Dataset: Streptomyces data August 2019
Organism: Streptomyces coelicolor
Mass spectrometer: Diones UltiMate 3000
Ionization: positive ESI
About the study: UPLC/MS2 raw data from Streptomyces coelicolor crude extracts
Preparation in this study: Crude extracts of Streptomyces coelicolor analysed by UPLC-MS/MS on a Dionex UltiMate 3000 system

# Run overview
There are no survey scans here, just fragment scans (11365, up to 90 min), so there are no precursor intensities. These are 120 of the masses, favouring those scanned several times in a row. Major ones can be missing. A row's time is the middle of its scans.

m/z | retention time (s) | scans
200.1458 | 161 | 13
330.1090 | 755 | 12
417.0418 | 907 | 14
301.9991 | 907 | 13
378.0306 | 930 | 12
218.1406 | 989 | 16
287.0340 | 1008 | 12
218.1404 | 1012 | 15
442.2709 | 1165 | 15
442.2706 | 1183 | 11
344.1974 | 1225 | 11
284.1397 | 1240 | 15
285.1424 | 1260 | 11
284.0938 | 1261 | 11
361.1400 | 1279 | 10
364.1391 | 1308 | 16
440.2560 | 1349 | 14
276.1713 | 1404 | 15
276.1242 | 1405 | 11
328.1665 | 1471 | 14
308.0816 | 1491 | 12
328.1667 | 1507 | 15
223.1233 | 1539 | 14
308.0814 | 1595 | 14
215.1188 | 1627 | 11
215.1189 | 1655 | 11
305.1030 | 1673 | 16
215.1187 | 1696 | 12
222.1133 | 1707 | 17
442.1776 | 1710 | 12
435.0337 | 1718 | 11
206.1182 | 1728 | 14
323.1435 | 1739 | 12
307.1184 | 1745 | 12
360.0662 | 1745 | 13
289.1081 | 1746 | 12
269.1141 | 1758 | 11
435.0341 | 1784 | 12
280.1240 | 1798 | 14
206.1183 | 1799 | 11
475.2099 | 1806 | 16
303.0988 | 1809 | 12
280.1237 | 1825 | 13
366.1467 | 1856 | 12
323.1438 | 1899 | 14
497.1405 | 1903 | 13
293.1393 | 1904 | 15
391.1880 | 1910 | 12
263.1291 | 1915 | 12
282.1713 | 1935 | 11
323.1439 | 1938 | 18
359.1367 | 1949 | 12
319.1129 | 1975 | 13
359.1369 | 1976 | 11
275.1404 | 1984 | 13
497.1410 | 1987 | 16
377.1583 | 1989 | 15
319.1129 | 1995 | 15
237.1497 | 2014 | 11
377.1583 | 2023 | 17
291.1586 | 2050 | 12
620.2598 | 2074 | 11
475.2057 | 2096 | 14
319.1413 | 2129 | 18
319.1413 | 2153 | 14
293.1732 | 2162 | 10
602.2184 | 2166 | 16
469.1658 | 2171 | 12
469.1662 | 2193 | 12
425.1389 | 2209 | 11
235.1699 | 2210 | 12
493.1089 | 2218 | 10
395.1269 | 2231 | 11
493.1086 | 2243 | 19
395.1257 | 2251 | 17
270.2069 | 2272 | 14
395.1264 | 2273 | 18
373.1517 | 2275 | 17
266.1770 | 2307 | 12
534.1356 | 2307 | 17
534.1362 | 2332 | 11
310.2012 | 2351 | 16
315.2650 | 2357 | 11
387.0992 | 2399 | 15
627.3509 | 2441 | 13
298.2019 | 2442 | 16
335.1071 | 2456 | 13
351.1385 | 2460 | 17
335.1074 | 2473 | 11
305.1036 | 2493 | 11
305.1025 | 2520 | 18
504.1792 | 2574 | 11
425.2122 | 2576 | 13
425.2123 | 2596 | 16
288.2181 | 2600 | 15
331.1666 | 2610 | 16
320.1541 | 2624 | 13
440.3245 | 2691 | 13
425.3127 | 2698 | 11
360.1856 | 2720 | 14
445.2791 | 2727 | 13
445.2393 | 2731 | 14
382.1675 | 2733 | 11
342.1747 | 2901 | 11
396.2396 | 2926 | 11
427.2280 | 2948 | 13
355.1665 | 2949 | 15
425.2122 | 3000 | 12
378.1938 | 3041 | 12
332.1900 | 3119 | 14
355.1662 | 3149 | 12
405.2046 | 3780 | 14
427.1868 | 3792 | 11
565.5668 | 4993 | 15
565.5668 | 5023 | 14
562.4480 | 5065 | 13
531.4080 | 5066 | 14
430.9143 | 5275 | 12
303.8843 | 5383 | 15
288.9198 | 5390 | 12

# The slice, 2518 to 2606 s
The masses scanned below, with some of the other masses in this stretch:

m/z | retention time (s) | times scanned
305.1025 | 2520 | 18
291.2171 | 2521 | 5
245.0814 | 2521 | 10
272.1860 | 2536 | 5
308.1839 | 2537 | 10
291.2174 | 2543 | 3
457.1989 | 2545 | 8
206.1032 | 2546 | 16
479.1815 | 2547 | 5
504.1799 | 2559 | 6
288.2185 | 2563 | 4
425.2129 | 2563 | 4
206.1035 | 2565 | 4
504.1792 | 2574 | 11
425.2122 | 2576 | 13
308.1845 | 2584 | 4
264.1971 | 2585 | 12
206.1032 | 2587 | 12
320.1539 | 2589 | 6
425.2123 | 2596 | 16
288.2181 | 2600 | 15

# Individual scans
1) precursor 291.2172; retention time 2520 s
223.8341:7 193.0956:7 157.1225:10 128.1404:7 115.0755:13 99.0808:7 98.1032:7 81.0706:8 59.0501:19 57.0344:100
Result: [M+H]+ of C15H30O5; a weak lead is C=CCOCC(C)OCC(C)OCC(C)OCC(C)O or something close to it. Estimated probability 0.51.
Annotated peaks:
  m/z 157.1225 C9H17O2+
  m/z 115.0755 C6H11O2+
  m/z 99.0808 C6H11O+
  m/z 81.0706 C6H9+
  m/z 59.0501 C3H7O+
  m/z 57.0344 C3H5O+
Ranked candidates for C15H30O5 [M+H]+:
  C=CCOCC(C)OCC(C)OCC(C)OCC(C)O: 40%
  2-[2-[2-(2-prop-2-enoxypropoxy)propoxy]propoxy]propan-1-ol, C=CCOC(C)COC(C)COC(C)COC(C)CO: 18%
  other: 42%

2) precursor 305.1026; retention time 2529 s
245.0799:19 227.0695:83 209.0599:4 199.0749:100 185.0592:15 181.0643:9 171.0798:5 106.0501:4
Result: C16H17O6+; most likely C16H16O6 as [M+H]+. No structure assigned. Estimated probability 0.85.
Annotated peaks:
  m/z 245.0799 C14H13O4+ (loss of C2H4O2)
  m/z 227.0695 C14H11O3+ (loss of C2H6O3)
  m/z 199.0749 C13H11O2+
  m/z 185.0592 C12H9O2+
  m/z 181.0643 C13H9O+
  m/z 171.0798 C12H11O+

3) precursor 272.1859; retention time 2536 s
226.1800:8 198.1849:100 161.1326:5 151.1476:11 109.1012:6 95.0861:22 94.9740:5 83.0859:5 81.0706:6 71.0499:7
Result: C14H26NO4+; most likely C14H25NO4 as [M+H]+. No structure assigned. Estimated probability 0.93.
Annotated peaks:
  m/z 226.1800 C13H24NO2+ (loss of CH2O2)
  m/z 198.1849 C12H24NO+ (loss of C2H2O3)
  m/z 161.1326 C12H17+
  m/z 151.1476 C11H19+
  m/z 109.1012 C8H13+
  m/z 95.0861 C7H11+
  m/z 83.0859 C6H11+
  m/z 81.0706 C6H9+
  m/z 71.0499 C4H7O+
Ranked candidates for C14H25NO4 [M+H]+:
  CCCCCCCCCCC(=O)C(=O)NCC(=O)O (in silico): 16%
  other: 84%

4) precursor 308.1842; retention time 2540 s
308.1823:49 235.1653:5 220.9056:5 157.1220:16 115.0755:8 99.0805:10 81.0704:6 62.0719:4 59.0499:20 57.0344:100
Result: Best ion formula, uncertain: C15H27NNaO4+. Another ion of the same compound would help confirm this. Estimated probability 0.73.
Annotated peaks:
  m/z 308.1823 precursor
  m/z 235.1653 C13H24NaO2+ (loss of C2H3NO2)
  m/z 157.1220 C9H17O2+
  m/z 115.0755 C6H11O2+
  m/z 99.0805 C6H11O+
  m/z 81.0704 C6H9+
  m/z 59.0499 C3H7O+
  m/z 57.0344 C3H5O+

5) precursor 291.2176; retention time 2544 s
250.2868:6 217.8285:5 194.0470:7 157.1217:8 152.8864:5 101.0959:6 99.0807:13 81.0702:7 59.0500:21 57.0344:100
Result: C15H31O5+; most likely C15H30O5 as [M+H]+. No structure assigned. Estimated probability 0.92.
Annotated peaks:
  m/z 157.1217 C9H17O2+
  m/z 101.0959 C6H13O+
  m/z 99.0807 C6H11O+
  m/z 81.0702 C6H9+
  m/z 59.0500 C3H7O+
  m/z 57.0344 C3H5O+
Ranked candidates for C15H30O5 [M+H]+:
  C=CCOCC(C)OCC(C)OCC(C)OCC(C)O: 40%
  2-[2-[2-(2-prop-2-enoxypropoxy)propoxy]propoxy]propan-1-ol, C=CCOC(C)COC(C)COC(C)COC(C)CO: 18%
  other: 42%

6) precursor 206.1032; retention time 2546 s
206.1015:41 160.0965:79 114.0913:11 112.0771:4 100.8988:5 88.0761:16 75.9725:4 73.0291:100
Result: C8H16NO5+; most likely C8H15NO5 as [M+H]+. No structure assigned. Estimated probability 0.89.
Annotated peaks:
  m/z 206.1015 precursor
  m/z 160.0965 C7H14NO3+ (loss of CH2O2)
  m/z 114.0913 C6H12NO+ (loss of C2H4O4)
  m/z 88.0761 C4H10NO+
  m/z 73.0291 C3H5O2+
Ranked candidates for C8H15NO5 [M+H]+:
  O=COCCN(CCO)CCOC=O (in silico): 12%
  other: 88%

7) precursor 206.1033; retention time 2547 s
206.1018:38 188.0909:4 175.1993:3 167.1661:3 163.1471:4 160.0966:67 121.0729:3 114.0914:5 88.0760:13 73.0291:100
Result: C8H16NO5+; most likely C8H15NO5 as [M+H]+. No structure assigned. Estimated probability 0.89.
Annotated peaks:
  m/z 206.1018 precursor
  m/z 188.0909 C8H14NO4+ (loss of H2O)
  m/z 160.0966 C7H14NO3+ (loss of CH2O2)
  m/z 114.0914 C6H12NO+ (loss of C2H4O4)
  m/z 88.0760 C4H10NO+
  m/z 73.0291 C3H5O2+
Ranked candidates for C8H15NO5 [M+H]+:
  O=COCCN(CCO)CCOC=O (in silico): 12%
  other: 88%

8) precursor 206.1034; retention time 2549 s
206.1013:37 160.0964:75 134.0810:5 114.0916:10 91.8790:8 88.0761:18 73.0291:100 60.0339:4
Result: C8H16NO5+; most likely C8H15NO5 as [M+H]+. No structure assigned. Estimated probability 0.89.
Annotated peaks:
  m/z 206.1013 precursor
  m/z 160.0964 C7H14NO3+ (loss of CH2O2)
  m/z 134.0810 C5H12NO3+ (loss of C3H4O2)
  m/z 114.0916 C6H12NO+ (loss of C2H4O4)
  m/z 88.0761 C4H10NO+
  m/z 73.0291 C3H5O2+
Ranked candidates for C8H15NO5 [M+H]+:
  O=COCCN(CCO)CCOC=O (in silico): 12%
  other: 88%

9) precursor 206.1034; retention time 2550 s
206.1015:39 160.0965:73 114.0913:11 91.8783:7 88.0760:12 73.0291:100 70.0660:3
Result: C8H16NO5+; most likely C8H15NO5 as [M+H]+. No structure assigned. Estimated probability 0.89.
Annotated peaks:
  m/z 206.1015 precursor
  m/z 160.0965 C7H14NO3+ (loss of CH2O2)
  m/z 114.0913 C6H12NO+ (loss of C2H4O4)
  m/z 88.0760 C4H10NO+
  m/z 73.0291 C3H5O2+
Ranked candidates for C8H15NO5 [M+H]+:
  O=COCCN(CCO)CCOC=O (in silico): 12%
  other: 88%

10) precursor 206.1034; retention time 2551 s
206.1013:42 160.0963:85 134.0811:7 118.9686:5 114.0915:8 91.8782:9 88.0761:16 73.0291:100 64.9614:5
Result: C8H16NO5+; most likely C8H15NO5 as [M+H]+. No structure assigned. Estimated probability 0.89.
Annotated peaks:
  m/z 206.1013 precursor
  m/z 160.0963 C7H14NO3+ (loss of CH2O2)
  m/z 134.0811 C5H12NO3+ (loss of C3H4O2)
  m/z 114.0915 C6H12NO+ (loss of C2H4O4)
  m/z 88.0761 C4H10NO+
  m/z 73.0291 C3H5O2+
Ranked candidates for C8H15NO5 [M+H]+:
  O=COCCN(CCO)CCOC=O (in silico): 12%
  other: 88%

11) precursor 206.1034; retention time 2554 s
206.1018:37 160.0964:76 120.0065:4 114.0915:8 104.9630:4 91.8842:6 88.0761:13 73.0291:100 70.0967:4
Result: C8H16NO5+; most likely C8H15NO5 as [M+H]+. No structure assigned. Estimated probability 0.89.
Annotated peaks:
  m/z 206.1018 precursor
  m/z 160.0964 C7H14NO3+ (loss of CH2O2)
  m/z 114.0915 C6H12NO+ (loss of C2H4O4)
  m/z 88.0761 C4H10NO+
  m/z 73.0291 C3H5O2+
Ranked candidates for C8H15NO5 [M+H]+:
  O=COCCN(CCO)CCOC=O (in silico): 12%
  other: 88%

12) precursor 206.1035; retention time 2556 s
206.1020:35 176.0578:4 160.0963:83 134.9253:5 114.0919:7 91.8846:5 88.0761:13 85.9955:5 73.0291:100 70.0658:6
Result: C8H16NO5+; most likely C8H15NO5 as [M+H]+. No structure assigned. Estimated probability 0.88.
Annotated peaks:
  m/z 206.1020 precursor
  m/z 160.0963 C7H14NO3+ (loss of CH2O2)
  m/z 114.0919 C6H12NO+ (loss of C2H4O4)
  m/z 88.0761 C4H10NO+
  m/z 73.0291 C3H5O2+
  m/z 70.0658 C4H8N+
Ranked candidates for C8H15NO5 [M+H]+:
  O=COCCN(CCO)CCOC=O (in silico): 12%
  other: 88%

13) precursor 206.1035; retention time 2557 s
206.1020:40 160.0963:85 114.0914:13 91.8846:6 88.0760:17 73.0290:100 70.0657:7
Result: C8H16NO5+; most likely C8H15NO5 as [M+H]+. No structure assigned. Estimated probability 0.89.
Annotated peaks:
  m/z 206.1020 precursor
  m/z 160.0963 C7H14NO3+ (loss of CH2O2)
  m/z 114.0914 C6H12NO+ (loss of C2H4O4)
  m/z 88.0760 C4H10NO+
  m/z 73.0290 C3H5O2+
  m/z 70.0657 C4H8N+
Ranked candidates for C8H15NO5 [M+H]+:
  O=COCCN(CCO)CCOC=O (in silico): 12%
  other: 88%

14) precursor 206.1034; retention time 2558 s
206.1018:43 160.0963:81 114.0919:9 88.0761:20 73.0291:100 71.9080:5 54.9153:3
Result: C8H16NO5+; most likely C8H15NO5 as [M+H]+. No structure assigned. Estimated probability 0.89. Class: Carboxylic acids and derivatives.
Annotated peaks:
  m/z 206.1018 precursor
  m/z 160.0963 C7H14NO3+ (loss of CH2O2)
  m/z 114.0919 C6H12NO+ (loss of C2H4O4)
  m/z 88.0761 C4H10NO+
  m/z 73.0291 C3H5O2+
Ranked candidates for C8H15NO5 [M+H]+:
  O=COCCN(CCO)CCOC=O (in silico): 12%
  other: 88%

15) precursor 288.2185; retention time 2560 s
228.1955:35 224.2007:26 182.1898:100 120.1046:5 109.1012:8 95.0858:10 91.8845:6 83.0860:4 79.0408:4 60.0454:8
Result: Composition C15H30NO4+; not identified further. Estimated probability 0.99.
Annotated peaks:
  m/z 228.1955 C13H26NO2+ (loss of C2H4O2)
  m/z 224.2007 C14H26NO+ (loss of CH2O2 + H2O)
  m/z 182.1898 C12H24N+
  m/z 109.1012 C8H13+
  m/z 95.0858 C7H11+
  m/z 83.0860 C6H11+
  m/z 60.0454 C2H6NO+

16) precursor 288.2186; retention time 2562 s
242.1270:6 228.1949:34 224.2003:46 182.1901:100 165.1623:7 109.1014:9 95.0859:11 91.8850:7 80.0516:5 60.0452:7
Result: Composition C15H30NO4+; not identified further. Estimated probability 0.99.
Annotated peaks:
  m/z 228.1949 C13H26NO2+ (loss of C2H4O2)
  m/z 224.2003 C14H26NO+ (loss of CH2O2 + H2O)
  m/z 182.1901 C12H24N+
  m/z 165.1623 C12H21+
  m/z 109.1014 C8H13+
  m/z 95.0859 C7H11+
  m/z 60.0452 C2H6NO+

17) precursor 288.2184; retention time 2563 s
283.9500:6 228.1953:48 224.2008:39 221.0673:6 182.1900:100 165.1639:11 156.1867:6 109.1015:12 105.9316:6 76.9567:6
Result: Composition C15H30NO4+; not identified further. Estimated probability 0.99.
Annotated peaks:
  m/z 228.1953 C13H26NO2+ (loss of C2H4O2)
  m/z 224.2008 C14H26NO+ (loss of CH2O2 + H2O)
  m/z 182.1900 C12H24N+
  m/z 165.1639 C12H21+
  m/z 109.1015 C8H13+

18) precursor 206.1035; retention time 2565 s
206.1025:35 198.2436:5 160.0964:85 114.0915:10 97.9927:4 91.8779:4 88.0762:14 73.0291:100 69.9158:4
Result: C8H16NO5+; most likely C8H15NO5 as [M+H]+. No structure assigned. Estimated probability 0.89. Class: Carboxylic acids and derivatives.
Annotated peaks:
  m/z 206.1025 precursor
  m/z 160.0964 C7H14NO3+ (loss of CH2O2)
  m/z 114.0915 C6H12NO+ (loss of C2H4O4)
  m/z 88.0762 C4H10NO+
  m/z 73.0291 C3H5O2+
Ranked candidates for C8H15NO5 [M+H]+:
  O=COCCN(CCO)CCOC=O (in silico): 12%
  other: 88%

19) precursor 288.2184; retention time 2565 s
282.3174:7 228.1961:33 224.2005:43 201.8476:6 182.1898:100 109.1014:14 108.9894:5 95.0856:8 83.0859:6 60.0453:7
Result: Composition C15H30NO4+; not identified further. Estimated probability 0.99.
Annotated peaks:
  m/z 228.1961 C13H26NO2+ (loss of C2H4O2)
  m/z 224.2005 C14H26NO+ (loss of CH2O2 + H2O)
  m/z 182.1898 C12H24N+
  m/z 109.1014 C8H13+
  m/z 95.0856 C7H11+
  m/z 83.0859 C6H11+
  m/z 60.0453 C2H6NO+

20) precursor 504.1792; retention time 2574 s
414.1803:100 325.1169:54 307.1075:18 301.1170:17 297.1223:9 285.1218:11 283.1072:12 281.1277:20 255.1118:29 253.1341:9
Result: C27H26N3O7+; most likely C27H25N3O7 as [M+H]+. No structure assigned. Estimated probability 0.82.
Annotated peaks:
  m/z 414.1803 C25H24N3O3+ (loss of C2H2O4)
  m/z 325.1169 C18H17N2O4+
  m/z 307.1075 C18H15N2O3+
  m/z 301.1170 C16H17N2O4+
  m/z 297.1223 C17H17N2O3+
  m/z 285.1218 C16H17N2O3+
  m/z 283.1072 C16H15N2O3+
  m/z 281.1277 C17H17N2O2+
  m/z 255.1118 C15H15N2O2+
  m/z 253.1341 C16H17N2O+

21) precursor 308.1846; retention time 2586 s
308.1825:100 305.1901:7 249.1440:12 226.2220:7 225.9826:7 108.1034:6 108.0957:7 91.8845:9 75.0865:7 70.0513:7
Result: Composition C15H27NNaO4+; not identified further. Another ion of the same compound would help confirm this.

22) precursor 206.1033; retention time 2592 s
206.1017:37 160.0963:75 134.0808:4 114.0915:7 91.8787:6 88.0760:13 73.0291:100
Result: C8H16NO5+; most likely C8H15NO5 as [M+H]+. No structure assigned. Estimated probability 0.89. Class: Carboxylic acids and derivatives.
Annotated peaks:
  m/z 206.1017 precursor
  m/z 160.0963 C7H14NO3+ (loss of CH2O2)
  m/z 134.0808 C5H12NO3+ (loss of C3H4O2)
  m/z 114.0915 C6H12NO+ (loss of C2H4O4)
  m/z 88.0760 C4H10NO+
  m/z 73.0291 C3H5O2+
Ranked candidates for C8H15NO5 [M+H]+:
  O=COCCN(CCO)CCOC=O (in silico): 12%
  other: 88%

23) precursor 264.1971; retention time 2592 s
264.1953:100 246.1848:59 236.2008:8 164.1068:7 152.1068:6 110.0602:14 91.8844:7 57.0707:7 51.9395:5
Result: C16H26NO2+; most likely C16H25NO2 as [M+H]+. No structure assigned. Estimated probability 0.80.
Annotated peaks:
  m/z 264.1953 precursor
  m/z 246.1848 C16H24NO+ (loss of H2O)
  m/z 236.2008 C15H26NO+ (loss of CO)
  m/z 164.1068 C10H14NO+
  m/z 152.1068 C9H14NO+
  m/z 110.0602 C6H8NO+
  m/z 57.0707 C4H9+
Ranked candidates for C16H25NO2 [M+H]+:
  CC(=CC(=O)CC(C)C)CCCC1=CCN(C)C1=O (in silico): 14%
  3-undec-10-enoyl-3,4-dihydro-1H-pyridin-2-one, C=CCCCCCCCCC(=O)C1CC=CNC1=O: 4%
  other: 82%

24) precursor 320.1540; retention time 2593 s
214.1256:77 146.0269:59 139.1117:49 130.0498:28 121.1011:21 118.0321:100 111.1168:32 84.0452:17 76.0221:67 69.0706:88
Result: C14H26NO5S+; most likely C14H25NO5S as [M+H]+. No structure assigned. Estimated probability 1.00.
Annotated peaks:
  m/z 214.1256 C11H20NOS+
  m/z 146.0269 C5H8NO2S+
  m/z 139.1117 C9H15O+
  m/z 130.0498 C5H8NO3+
  m/z 121.1011 C9H13+
  m/z 118.0321 C4H8NOS+
  m/z 111.1168 C8H15+
  m/z 84.0452 C4H6NO+
  m/z 76.0221 C2H6NS+
  m/z 69.0706 C5H9+
Ranked candidates for C14H25NO5S [M+H]+:
  CCCCCC1OC(O)CC1SCC(NC(C)=O)C(=O)O: 15%
  CCCCCC(O)C(CC=O)SCC(NC(C)=O)C(=O)O: 4%
  CCCCCCC(CC(=O)O)SCC(NC(C)=O)C(=O)O (in silico): 4%
  other: 77%

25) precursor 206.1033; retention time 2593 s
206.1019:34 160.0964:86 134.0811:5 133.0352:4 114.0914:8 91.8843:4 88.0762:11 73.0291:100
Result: C8H16NO5+; most likely C8H15NO5 as [M+H]+. No structure assigned. Estimated probability 0.89.
Annotated peaks:
  m/z 206.1019 precursor
  m/z 160.0964 C7H14NO3+ (loss of CH2O2)
  m/z 134.0811 C5H12NO3+ (loss of C3H4O2)
  m/z 114.0914 C6H12NO+ (loss of C2H4O4)
  m/z 88.0762 C4H10NO+
  m/z 73.0291 C3H5O2+
Ranked candidates for C8H15NO5 [M+H]+:
  O=COCCN(CCO)CCOC=O (in silico): 12%
  other: 88%

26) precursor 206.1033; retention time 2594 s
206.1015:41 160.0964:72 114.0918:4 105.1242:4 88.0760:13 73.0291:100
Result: C8H16NO5+; most likely C8H15NO5 as [M+H]+. No structure assigned. Estimated probability 0.89.
Annotated peaks:
  m/z 206.1015 precursor
  m/z 160.0964 C7H14NO3+ (loss of CH2O2)
  m/z 114.0918 C6H12NO+ (loss of C2H4O4)
  m/z 88.0760 C4H10NO+
  m/z 73.0291 C3H5O2+
Ranked candidates for C8H15NO5 [M+H]+:
  O=COCCN(CCO)CCOC=O (in silico): 12%
  other: 88%

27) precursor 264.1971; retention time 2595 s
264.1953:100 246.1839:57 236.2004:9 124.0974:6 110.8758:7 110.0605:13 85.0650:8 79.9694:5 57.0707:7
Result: C16H26NO2+; most likely C16H25NO2 as [M+H]+. No structure assigned. Estimated probability 0.80.
Annotated peaks:
  m/z 264.1953 precursor
  m/z 246.1839 C16H24NO+ (loss of H2O)
  m/z 236.2004 C15H26NO+ (loss of CO)
  m/z 110.0605 C6H8NO+
  m/z 85.0650 C5H9O+
  m/z 57.0707 C4H9+
Ranked candidates for C16H25NO2 [M+H]+:
  CC(=CC(=O)CC(C)C)CCCC1=CCN(C)C1=O (in silico): 14%
  3-undec-10-enoyl-3,4-dihydro-1H-pyridin-2-one, C=CCCCCCCCCC(=O)C1CC=CNC1=O: 4%
  other: 82%

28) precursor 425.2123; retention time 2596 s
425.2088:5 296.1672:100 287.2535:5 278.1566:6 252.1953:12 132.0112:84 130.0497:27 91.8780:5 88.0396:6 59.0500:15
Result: Precursor loses C5H7NO3 to 296.1672. Low-mass fragments fit 130.0497 C5H8NO3+, 88.0396 C3H6NO2+, 59.0500 C3H7O+. Formula candidates: C21H33N2O5S+, score 0.12.

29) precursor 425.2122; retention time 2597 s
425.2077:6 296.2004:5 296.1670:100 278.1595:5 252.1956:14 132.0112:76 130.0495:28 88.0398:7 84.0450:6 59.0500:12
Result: Precursor loses C5H7NO3 to 296.1670. Low-mass fragments fit 88.0398 C3H6NO2+, 84.0450 C4H6NO+, 59.0500 C3H7O+. Formula candidates: C21H33N2O5S+, score 0.16.

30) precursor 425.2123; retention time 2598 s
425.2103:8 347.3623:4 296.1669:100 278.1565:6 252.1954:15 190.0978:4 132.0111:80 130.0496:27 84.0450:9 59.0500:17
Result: Precursor loses C5H7NO3 to 296.1669. Low-mass fragments fit 84.0450 C4H6NO+, 59.0500 C3H7O+. Formula candidates: C21H33N2O5S+, score 0.18.

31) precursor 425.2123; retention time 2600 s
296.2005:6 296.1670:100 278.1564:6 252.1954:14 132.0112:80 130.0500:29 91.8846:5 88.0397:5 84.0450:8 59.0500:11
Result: Precursor loses C5H7NO3 to 296.1670. Low-mass fragments fit 130.0500 C5H8NO3+, 88.0397 C3H6NO2+, 84.0450 C4H6NO+, 59.0500 C3H7O+. Formula candidates: C21H33N2O5S+, score 0.16.

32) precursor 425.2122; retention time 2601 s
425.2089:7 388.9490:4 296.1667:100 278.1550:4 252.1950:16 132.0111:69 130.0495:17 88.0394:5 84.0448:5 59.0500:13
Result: Precursor loses C5H7NO3 to 296.1667. Low-mass fragments fit 84.0448 C4H6NO+, 59.0500 C3H7O+. Formula candidates: C21H33N2O5S+, score 0.16.

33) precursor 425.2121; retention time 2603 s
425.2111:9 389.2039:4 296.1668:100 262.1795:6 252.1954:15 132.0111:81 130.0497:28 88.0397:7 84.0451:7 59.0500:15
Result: Precursor loses C5H7NO3 to 296.1668. Low-mass fragments fit 130.0497 C5H8NO3+, 88.0397 C3H6NO2+, 84.0451 C4H6NO+, 59.0500 C3H7O+. Formula candidates: C21H33N2O5S+, score 0.21.

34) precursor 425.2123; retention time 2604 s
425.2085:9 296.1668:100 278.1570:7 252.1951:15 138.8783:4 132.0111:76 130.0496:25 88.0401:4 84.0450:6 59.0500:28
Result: Precursor loses C5H7NO3 to 296.1668. Low-mass fragments fit 84.0450 C4H6NO+, 59.0500 C3H7O+. Formula candidates: C21H33N2O5S+, score 0.21.

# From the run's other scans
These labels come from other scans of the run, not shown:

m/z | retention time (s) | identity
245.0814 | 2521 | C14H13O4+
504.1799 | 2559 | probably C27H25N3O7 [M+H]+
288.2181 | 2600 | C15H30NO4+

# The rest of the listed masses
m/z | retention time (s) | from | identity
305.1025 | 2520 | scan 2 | probably C16H16O6 [M+H]+
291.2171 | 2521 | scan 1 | tentatively C=CCOCC(C)OCC(C)OCC(C)OCC(C)O or an isomer, C15H30O5 [M+H]+, usually a lab contaminant
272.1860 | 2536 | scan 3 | probably C14H25NO4 [M+H]+
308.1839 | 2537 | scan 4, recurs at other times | tentatively C15H27NNaO4+ (perhaps background, or a peak's tail)
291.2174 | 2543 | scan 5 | probably C15H30O5 [M+H]+
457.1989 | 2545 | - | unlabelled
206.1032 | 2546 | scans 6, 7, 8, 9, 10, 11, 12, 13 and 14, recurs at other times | probably C8H15NO5 [M+H]+ (perhaps background, or a peak's tail)
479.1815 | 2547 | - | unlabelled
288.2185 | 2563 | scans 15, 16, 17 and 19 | C15H30NO4+
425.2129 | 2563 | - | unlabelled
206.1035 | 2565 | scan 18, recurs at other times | probably C8H15NO5 [M+H]+ (perhaps background, or a peak's tail)
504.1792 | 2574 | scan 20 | probably C27H25N3O7 [M+H]+
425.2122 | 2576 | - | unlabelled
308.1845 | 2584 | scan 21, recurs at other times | probably C15H27NNaO4+ (perhaps background, or a peak's tail)
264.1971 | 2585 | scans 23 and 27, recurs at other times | probably C16H25NO2 [M+H]+ (perhaps background, or a peak's tail)
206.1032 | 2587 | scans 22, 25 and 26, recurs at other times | probably C8H15NO5 [M+H]+ (perhaps background, or a peak's tail)
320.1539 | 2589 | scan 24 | probably C14H25NO5S [M+H]+
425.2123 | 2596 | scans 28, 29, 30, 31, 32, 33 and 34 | unlabelled